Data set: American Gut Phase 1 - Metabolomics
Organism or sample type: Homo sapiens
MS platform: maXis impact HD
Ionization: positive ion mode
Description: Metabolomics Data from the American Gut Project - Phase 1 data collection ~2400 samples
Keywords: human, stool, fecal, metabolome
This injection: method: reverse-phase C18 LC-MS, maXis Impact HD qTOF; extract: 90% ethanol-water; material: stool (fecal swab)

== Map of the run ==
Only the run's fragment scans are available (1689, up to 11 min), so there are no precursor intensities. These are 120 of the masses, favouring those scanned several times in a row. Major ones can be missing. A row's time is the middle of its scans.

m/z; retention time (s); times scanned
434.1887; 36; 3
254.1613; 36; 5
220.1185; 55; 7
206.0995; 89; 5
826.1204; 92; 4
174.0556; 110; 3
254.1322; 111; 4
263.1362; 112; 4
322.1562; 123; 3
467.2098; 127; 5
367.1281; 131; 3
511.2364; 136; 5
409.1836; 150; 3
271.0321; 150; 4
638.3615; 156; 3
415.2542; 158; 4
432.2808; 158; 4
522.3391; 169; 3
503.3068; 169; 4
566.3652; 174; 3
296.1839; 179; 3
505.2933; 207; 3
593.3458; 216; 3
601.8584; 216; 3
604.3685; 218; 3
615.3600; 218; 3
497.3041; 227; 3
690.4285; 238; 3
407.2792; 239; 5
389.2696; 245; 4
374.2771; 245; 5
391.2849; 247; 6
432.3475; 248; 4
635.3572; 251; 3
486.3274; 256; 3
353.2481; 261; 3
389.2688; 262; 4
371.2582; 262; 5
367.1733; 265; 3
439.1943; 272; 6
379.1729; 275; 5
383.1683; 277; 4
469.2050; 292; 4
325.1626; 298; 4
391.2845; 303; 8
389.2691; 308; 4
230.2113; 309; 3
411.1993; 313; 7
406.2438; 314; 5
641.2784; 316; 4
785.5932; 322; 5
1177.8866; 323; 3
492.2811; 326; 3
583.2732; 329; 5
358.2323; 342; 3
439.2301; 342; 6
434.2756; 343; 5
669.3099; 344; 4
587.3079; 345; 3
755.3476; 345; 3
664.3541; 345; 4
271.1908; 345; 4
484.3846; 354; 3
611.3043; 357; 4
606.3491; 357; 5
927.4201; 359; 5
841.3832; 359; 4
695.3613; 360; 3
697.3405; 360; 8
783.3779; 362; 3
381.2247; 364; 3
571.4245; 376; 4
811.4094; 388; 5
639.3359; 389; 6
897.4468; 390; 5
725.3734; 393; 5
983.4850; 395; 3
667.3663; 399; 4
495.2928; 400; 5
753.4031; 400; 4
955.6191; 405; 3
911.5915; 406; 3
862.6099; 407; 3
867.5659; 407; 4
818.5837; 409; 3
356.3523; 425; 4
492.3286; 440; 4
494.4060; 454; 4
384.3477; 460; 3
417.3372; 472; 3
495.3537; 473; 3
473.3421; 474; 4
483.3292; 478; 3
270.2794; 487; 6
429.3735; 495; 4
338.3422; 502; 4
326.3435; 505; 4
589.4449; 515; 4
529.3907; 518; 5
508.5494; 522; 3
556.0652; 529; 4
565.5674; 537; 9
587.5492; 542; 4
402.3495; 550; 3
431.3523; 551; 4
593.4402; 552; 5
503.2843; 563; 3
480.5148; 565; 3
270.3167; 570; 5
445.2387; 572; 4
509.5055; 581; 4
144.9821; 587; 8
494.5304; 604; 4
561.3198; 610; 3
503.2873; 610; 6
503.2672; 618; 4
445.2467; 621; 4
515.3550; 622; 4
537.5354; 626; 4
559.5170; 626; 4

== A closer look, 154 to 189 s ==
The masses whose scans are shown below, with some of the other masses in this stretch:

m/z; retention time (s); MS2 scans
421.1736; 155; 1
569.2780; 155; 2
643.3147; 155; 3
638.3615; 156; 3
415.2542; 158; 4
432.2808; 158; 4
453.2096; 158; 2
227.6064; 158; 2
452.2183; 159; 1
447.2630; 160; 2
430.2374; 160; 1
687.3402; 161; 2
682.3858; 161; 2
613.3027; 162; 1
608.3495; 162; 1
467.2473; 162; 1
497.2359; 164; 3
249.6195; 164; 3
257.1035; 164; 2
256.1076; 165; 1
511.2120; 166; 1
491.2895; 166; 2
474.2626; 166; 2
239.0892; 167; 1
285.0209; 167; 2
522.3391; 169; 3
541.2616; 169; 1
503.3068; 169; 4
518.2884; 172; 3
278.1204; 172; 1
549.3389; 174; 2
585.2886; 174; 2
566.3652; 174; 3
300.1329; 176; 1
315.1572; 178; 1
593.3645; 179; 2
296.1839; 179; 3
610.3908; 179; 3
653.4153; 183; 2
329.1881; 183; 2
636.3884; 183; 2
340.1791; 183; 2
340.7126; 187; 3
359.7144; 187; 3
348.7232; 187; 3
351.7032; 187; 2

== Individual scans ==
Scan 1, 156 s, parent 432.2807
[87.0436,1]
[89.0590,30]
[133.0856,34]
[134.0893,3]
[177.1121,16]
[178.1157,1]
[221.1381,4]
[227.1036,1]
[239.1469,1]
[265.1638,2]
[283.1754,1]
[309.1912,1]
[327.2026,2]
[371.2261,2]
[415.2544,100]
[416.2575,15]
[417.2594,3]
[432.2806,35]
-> [M+NH4]+ of C18H38O10, probably Nonaethylene glycol, OCCOCCOCCOCCOCCOCCOCCOCCOCCO. Estimated probability 0.87.
Annotated peaks: 89.0590 = C4H9O2+ from *CCOCCO | 177.1121 = C8H17O4+ from *CCOCCOCCOCCO | 221.1381 = C10H21O5+ from *CCOCCOCCOCCOCCO | 415.2544 = C18H39O10+ loss of NH3 | 432.2806 = C18H42NO10+ precursor
Structure candidates for C18H38O10 [M+NH4]+, most likely first: Nonaethylene glycol, OCCOCCOCCOCCOCCOCCOCCOCCOCCO: 87% | not listed: 13%

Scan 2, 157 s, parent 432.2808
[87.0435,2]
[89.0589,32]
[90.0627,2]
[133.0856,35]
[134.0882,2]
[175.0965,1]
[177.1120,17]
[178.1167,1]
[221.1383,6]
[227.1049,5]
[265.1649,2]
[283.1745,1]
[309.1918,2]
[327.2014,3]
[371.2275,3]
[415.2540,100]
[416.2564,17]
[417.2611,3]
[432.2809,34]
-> [M+NH4]+ of C18H38O10, probably Nonaethylene glycol, OCCOCCOCCOCCOCCOCCOCCOCCOCCO. Estimated probability 0.87. Likely class: Organooxygen compounds.
Annotated peaks: 89.0589 = C4H9O2+ from *CCOCCO | 177.1120 = C8H17O4+ from *CCOCCOCCOCCO | 221.1383 = C10H21O5+ from *CCOCCOCCOCCOCCO | 227.1049 = C15H15O2+ | 415.2540 = C18H39O10+ loss of NH3 | 432.2809 = C18H42NO10+ precursor
Structure candidates for C18H38O10 [M+NH4]+, most likely first: Nonaethylene glycol, OCCOCCOCCOCCOCCOCCOCCOCCOCCO: 87% | not listed: 13%

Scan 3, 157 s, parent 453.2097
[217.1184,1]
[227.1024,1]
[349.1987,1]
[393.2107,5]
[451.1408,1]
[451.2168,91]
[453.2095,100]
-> Comes out with scan 1, and the two masses fit one molecule, C18H38O10, as [M+NH4]+ there and [M+K]+ here. That would make the ion C18H38KO10+.

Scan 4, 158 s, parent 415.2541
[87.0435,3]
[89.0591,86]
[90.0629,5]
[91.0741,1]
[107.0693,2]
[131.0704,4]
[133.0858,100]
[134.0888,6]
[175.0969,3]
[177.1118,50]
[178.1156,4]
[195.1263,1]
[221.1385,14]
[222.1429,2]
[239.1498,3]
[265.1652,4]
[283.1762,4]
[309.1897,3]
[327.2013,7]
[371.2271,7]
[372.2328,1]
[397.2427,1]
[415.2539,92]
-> Comes out with scan 1, and the two masses fit one molecule, C18H38O10, as [M+NH4]+ there and [M+H]+ here. Putatively Nonaethylene glycol (C18H38O10, [M+H]+): OCCOCCOCCOCCOCCOCCOCCOCCOCCO.
Annotated peaks: 87.0435 = C4H7O2+ | 89.0591 = C4H9O2+ from *CCOCCO | 107.0693 = C4H11O3+ from *OCCOCCO | 131.0704 = C6H11O3+ | 175.0969 = C8H15O4+ | 177.1118 = C8H17O4+ from *CCOCCOCCOCCO | 221.1385 = C10H21O5+ from *CCOCCOCCOCCOCCO | 239.1498 = C10H23O6+ from *OCCOCCOCCOCCOCCO | 265.1652 = C12H25O6+ from *CCOCCOCCOCCOCCOCCO | 283.1762 = C12H27O7+ from *OCCOCCOCCOCCOCCOCCO | 309.1897 = C14H29O7+ from *CCOCCOCCOCCOCCOCCOCCO | 327.2013 = C14H31O8+ from *OCCOCCOCCOCCOCCOCCOCCO | 371.2271 = C16H35O9+ loss of C2H4O | 397.2427 = C18H37O9+ loss of H2O | 415.2539 = C18H39O10+ precursor

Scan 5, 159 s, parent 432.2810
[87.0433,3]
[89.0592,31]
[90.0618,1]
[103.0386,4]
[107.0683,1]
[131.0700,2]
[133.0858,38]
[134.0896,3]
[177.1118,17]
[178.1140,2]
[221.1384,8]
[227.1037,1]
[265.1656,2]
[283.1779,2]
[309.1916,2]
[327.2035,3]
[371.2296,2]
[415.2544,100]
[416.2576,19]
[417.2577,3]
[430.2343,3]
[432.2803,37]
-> [M+NH4]+ of C18H38O10, probably Nonaethylene glycol, OCCOCCOCCOCCOCCOCCOCCOCCOCCO. Estimated probability 0.87.
Annotated peaks: 89.0592 = C4H9O2+ from *CCOCCO | 177.1118 = C8H17O4+ from *CCOCCOCCOCCO | 221.1384 = C10H21O5+ from *CCOCCOCCOCCOCCO | 415.2544 = C18H39O10+ loss of NH3 | 432.2803 = C18H42NO10+ precursor
Structure candidates for C18H38O10 [M+NH4]+, most likely first: Nonaethylene glycol, OCCOCCOCCOCCOCCOCCOCCOCCOCCO: 87% | not listed: 13%

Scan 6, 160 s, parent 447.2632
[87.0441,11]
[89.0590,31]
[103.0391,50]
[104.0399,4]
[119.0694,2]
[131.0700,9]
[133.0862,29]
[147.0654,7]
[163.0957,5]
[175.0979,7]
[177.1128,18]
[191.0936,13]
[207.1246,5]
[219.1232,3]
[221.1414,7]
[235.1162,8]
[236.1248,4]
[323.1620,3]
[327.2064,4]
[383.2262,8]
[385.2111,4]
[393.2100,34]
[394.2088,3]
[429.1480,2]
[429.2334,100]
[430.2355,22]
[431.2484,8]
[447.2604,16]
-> Low-mass fragments fit 103.0391 C4H7O3+, 89.0590 C4H9O2+, 87.0441 C4H7O2+. No confident formula. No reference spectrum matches.

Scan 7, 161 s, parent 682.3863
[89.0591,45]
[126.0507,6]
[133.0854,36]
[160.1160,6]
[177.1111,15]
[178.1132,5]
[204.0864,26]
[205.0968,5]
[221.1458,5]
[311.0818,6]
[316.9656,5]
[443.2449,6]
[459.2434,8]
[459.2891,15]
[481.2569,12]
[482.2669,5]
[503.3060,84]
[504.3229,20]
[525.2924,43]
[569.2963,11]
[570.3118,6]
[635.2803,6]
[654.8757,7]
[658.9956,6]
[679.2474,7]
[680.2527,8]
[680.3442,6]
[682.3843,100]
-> The ion is C28H60NO17+. Estimated probability 0.91. Likely class: Organooxygen compounds. This scan alone may not settle the call.
Annotated peaks: 89.0591 = C4H9O2+ | 177.1111 = C8H17O4+ | 204.0864 = C8H14NO5+ | 459.2434 = C19H39O12+ | 503.3060 = C22H47O12+ | 570.3118 = C25H48NO13+ | 682.3843 = C28H60NO17+ precursor

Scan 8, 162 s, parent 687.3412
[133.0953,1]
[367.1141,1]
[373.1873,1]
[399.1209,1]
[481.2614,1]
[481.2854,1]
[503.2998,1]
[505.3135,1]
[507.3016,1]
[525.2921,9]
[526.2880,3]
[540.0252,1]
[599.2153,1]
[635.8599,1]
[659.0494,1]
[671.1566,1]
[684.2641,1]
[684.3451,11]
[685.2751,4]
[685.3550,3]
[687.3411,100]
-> Tentative composition C28H56NaO17+. This scan alone may not settle the call.

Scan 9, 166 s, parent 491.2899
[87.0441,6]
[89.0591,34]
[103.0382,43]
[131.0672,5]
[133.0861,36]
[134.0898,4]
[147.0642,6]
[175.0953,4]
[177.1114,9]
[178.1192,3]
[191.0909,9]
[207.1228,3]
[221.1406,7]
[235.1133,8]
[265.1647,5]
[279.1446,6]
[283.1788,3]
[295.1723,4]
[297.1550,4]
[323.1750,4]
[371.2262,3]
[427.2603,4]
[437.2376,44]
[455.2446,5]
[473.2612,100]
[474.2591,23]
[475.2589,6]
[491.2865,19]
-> Low-mass fragments fit 103.0382 C4H7O3+, 89.0591 C4H9O2+, 87.0441 C4H7O2+. No confident formula. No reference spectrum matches.

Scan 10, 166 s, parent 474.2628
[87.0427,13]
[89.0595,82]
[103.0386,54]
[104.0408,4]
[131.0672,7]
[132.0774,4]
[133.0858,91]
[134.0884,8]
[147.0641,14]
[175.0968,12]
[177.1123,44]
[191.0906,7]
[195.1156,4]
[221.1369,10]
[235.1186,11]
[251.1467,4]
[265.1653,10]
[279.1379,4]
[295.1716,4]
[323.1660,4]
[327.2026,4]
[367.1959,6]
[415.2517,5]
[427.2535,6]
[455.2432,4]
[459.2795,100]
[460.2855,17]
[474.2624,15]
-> Low-mass fragments fit 103.0386 C4H7O3+, 89.0595 C4H9O2+. No confident formula. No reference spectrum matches.

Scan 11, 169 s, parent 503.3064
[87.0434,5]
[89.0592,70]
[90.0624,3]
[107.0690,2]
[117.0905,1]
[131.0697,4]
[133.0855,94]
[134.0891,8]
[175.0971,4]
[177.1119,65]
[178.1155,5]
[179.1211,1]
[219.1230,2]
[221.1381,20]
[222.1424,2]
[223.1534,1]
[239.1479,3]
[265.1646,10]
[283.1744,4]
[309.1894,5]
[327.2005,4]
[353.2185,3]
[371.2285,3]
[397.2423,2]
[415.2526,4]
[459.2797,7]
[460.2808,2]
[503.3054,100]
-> undecaethylene glycol, C22H46O12, [M+H]+, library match (level 2). SMILES OCCOCCOCCOCCOCCOCCOCCOCCOCCOCCOCCO.
Annotated peaks: 87.0434 = C4H7O2+ | 89.0592 = C4H9O2+ from *CCOCCO | 117.0905 = C6H13O2+ | 131.0697 = C6H11O3+ | 175.0971 = C8H15O4+ | 177.1119 = C8H17O4+ from *CCOCCOCCOCCO | 221.1381 = C10H21O5+ from *CCOCCOCCOCCOCCO | 239.1479 = C10H23O6+ from *OCCOCCOCCOCCOCCO | 265.1646 = C12H25O6+ from *CCOCCOCCOCCOCCOCCO | 283.1744 = C12H27O7+ from *OCCOCCOCCOCCOCCOCCO | 327.2005 = C14H31O8+ from *OCCOCCOCCOCCOCCOCCOCCO | 503.3054 = C22H47O12+ precursor

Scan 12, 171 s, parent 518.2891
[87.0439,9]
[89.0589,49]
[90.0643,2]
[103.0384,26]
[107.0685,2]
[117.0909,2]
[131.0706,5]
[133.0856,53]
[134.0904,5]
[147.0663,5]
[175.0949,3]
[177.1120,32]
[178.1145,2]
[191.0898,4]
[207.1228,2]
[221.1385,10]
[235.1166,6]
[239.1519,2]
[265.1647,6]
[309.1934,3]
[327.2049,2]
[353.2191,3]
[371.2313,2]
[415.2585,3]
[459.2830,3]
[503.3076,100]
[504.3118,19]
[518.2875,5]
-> Low-mass fragments fit 103.0384 C4H7O3+, 89.0589 C4H9O2+, 87.0439 C4H7O2+. No confident formula. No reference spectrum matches.

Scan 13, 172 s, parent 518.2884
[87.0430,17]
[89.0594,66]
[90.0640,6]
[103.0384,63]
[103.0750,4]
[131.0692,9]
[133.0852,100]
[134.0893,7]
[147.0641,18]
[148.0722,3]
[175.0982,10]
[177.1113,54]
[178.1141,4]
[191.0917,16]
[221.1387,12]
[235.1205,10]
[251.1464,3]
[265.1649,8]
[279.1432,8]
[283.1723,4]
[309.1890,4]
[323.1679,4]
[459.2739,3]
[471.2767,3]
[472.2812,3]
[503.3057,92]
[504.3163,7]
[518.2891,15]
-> Low-mass fragments fit 103.0384 C4H7O3+, 89.0594 C4H9O2+, 87.0430 C4H7O2+. No confident formula. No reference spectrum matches.

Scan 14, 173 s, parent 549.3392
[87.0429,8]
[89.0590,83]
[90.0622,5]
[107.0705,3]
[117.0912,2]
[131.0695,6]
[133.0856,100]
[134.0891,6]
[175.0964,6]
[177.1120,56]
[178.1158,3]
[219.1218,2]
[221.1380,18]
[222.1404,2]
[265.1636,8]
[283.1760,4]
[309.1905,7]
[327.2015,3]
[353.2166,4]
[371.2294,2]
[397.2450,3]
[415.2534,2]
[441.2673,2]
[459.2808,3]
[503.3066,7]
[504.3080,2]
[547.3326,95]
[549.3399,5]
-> Low-mass fragments fit 89.0590 C4H9O2+, 87.0429 C4H7O2+. No confident formula. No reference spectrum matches.

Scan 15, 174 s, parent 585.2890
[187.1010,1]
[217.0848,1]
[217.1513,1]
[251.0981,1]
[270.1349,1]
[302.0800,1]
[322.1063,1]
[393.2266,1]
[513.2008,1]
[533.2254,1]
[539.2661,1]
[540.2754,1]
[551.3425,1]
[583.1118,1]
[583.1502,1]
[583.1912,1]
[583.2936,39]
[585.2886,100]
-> Tentative composition C24H50KO13+. This scan alone may not settle the call.

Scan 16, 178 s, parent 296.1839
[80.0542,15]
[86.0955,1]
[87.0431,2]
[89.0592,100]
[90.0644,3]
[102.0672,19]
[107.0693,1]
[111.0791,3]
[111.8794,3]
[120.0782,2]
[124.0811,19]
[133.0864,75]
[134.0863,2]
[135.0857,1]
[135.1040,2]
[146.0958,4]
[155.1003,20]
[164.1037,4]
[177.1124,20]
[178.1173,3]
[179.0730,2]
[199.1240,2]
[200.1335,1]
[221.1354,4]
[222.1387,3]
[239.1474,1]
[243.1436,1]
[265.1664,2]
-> Low-mass fragments fit 89.0592 C4H9O2+. Tentative formulas, best first: C16H26NO4+ 0.26. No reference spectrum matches.

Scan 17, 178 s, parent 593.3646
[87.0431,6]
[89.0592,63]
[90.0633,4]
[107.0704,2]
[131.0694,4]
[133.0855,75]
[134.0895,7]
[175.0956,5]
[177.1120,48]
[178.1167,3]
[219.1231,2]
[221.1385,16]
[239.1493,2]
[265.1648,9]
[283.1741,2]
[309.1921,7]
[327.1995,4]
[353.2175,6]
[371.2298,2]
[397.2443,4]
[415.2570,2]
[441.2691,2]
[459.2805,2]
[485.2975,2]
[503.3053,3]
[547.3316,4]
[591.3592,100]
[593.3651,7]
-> Low-mass fragments fit 89.0592 C4H9O2+, 87.0431 C4H7O2+. No confident formula. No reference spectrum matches.

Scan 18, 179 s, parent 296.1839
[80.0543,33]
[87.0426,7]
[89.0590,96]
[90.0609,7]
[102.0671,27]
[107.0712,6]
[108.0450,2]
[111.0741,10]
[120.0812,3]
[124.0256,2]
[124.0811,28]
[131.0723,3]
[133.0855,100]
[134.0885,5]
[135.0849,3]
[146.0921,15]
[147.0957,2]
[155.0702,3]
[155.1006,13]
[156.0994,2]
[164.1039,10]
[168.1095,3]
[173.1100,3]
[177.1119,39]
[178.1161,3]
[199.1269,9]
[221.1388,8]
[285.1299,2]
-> Low-mass fragments fit 89.0590 C4H9O2+. Tentative formulas, best first: C16H26NO4+ 0.12. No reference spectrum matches.

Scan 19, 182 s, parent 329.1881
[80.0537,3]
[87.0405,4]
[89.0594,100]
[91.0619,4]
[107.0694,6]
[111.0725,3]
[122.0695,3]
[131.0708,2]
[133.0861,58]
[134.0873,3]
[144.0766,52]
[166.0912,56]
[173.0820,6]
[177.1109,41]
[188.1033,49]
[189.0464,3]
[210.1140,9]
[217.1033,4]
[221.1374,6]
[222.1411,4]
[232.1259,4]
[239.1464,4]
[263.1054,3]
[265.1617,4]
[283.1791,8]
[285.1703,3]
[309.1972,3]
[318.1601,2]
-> Low-mass fragments fit 107.0694 C4H11O3+, 89.0594 C4H9O2+. No confident formula. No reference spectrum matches.

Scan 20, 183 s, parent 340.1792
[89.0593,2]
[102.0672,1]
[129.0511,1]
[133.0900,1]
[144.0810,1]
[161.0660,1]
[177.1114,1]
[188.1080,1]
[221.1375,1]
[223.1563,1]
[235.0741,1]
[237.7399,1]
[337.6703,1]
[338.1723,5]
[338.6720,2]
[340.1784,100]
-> Low-mass fragments fit 144.0810 C10H10N+, 89.0593 C4H9O2+. No confident formula. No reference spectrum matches.

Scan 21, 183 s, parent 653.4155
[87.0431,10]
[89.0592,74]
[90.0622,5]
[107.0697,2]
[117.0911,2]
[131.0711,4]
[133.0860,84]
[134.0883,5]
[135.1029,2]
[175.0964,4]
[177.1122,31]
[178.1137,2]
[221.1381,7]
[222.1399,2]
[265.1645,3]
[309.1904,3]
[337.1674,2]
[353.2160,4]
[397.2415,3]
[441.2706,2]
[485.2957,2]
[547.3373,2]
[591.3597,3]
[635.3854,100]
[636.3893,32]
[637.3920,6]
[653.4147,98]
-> Low-mass fragments fit 89.0592 C4H9O2+, 87.0431 C4H7O2+. No confident formula. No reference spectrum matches.

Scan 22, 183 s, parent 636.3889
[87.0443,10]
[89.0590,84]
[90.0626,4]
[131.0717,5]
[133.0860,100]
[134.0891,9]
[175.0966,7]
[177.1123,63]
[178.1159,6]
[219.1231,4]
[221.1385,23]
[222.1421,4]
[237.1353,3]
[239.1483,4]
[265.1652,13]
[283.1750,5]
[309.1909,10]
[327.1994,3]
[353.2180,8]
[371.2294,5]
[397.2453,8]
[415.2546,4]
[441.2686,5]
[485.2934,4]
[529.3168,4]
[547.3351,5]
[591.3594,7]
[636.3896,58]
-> Low-mass fragments fit 89.0590 C4H9O2+, 87.0443 C4H7O2+. No confident formula. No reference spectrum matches.

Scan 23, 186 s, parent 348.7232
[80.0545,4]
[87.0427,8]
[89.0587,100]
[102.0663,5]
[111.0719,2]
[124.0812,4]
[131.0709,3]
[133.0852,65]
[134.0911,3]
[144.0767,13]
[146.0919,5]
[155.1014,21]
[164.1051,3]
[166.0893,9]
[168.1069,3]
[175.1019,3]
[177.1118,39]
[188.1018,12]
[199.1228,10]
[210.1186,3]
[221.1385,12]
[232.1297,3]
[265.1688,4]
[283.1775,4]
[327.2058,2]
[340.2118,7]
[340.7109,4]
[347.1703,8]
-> Low-mass fragments fit 146.0919 C5H12N3O2+, 89.0587 C4H9O2+. No confident formula. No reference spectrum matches.

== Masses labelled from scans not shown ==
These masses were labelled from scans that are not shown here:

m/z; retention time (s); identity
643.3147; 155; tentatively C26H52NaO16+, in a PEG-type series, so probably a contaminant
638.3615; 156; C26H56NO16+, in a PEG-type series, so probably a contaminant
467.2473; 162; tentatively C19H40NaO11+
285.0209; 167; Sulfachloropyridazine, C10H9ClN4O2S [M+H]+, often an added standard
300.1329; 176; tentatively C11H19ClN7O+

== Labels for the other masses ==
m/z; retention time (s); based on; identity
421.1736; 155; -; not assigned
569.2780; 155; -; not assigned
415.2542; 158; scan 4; putatively Nonaethylene glycol, C18H38O10 [M+H]+, usually a lab contaminant
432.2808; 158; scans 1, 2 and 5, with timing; probably [M+NH4]+ of the molecule that gives 415.2542 (putatively Nonaethylene glycol), usually a lab contaminant
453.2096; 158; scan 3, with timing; probably [M+K]+ of the molecule that gives 415.2542 (putatively Nonaethylene glycol), usually a lab contaminant
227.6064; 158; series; likely a PEG-type polymer or detergent, in a series with steps of C2H4O
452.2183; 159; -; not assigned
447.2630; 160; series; likely a PEG-type polymer or detergent, in a series with steps of C2H4O
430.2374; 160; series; likely a PEG-type polymer or detergent, in a series with steps of C2H4O
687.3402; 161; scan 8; tentatively C28H56NaO17+, in a PEG-type series, so probably a contaminant
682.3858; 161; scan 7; probably C28H60NO17+, in a PEG-type series, so probably a contaminant
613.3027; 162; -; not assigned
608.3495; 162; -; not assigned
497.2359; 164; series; likely a PEG-type polymer or detergent, in a series with steps of C2H4O
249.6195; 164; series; likely a PEG-type polymer or detergent, in a series with steps of C2H4O
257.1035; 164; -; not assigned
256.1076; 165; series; likely a PEG-type polymer or detergent, in a series with steps of C2H4O
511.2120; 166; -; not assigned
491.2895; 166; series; likely a PEG-type polymer or detergent, in a series with steps of C2H4O
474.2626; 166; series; likely a PEG-type polymer or detergent, in a series with steps of C2H4O
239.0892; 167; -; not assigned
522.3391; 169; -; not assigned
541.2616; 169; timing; probably [M+K]+ of the molecule that gives 503.3068 (putatively undecaethylene glycol), usually a lab contaminant
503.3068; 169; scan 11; putatively undecaethylene glycol, C22H46O12 [M+H]+, usually a lab contaminant
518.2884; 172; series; likely a PEG-type polymer or detergent, in a series with steps of C2H4O
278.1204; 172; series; likely a PEG-type polymer or detergent, in a series with steps of C2H4O
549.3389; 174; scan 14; not assigned
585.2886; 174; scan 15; tentatively C24H50KO13+, in a PEG-type series, so probably a contaminant
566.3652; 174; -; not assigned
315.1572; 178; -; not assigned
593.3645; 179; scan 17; not assigned
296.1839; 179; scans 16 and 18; not assigned
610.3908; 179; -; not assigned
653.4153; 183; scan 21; not assigned
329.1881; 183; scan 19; not assigned
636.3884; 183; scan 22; not assigned
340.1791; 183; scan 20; not assigned
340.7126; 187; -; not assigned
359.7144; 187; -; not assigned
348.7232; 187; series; likely a PEG-type polymer or detergent, in a series with steps of C2H4O
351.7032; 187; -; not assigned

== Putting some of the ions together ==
- At 158 s, 3 masses probably come from one molecule, putatively Nonaethylene glycol (C18H38O10), usually a lab contaminant: 415.2542 [M+H]+, 432.2808 [M+NH4]+ and 453.2096 [M+K]+.
- At 169 s, 2 masses probably come from one molecule, putatively undecaethylene glycol (C22H46O12), usually a lab contaminant: 503.3068 [M+H]+ and 541.2616 [M+K]+.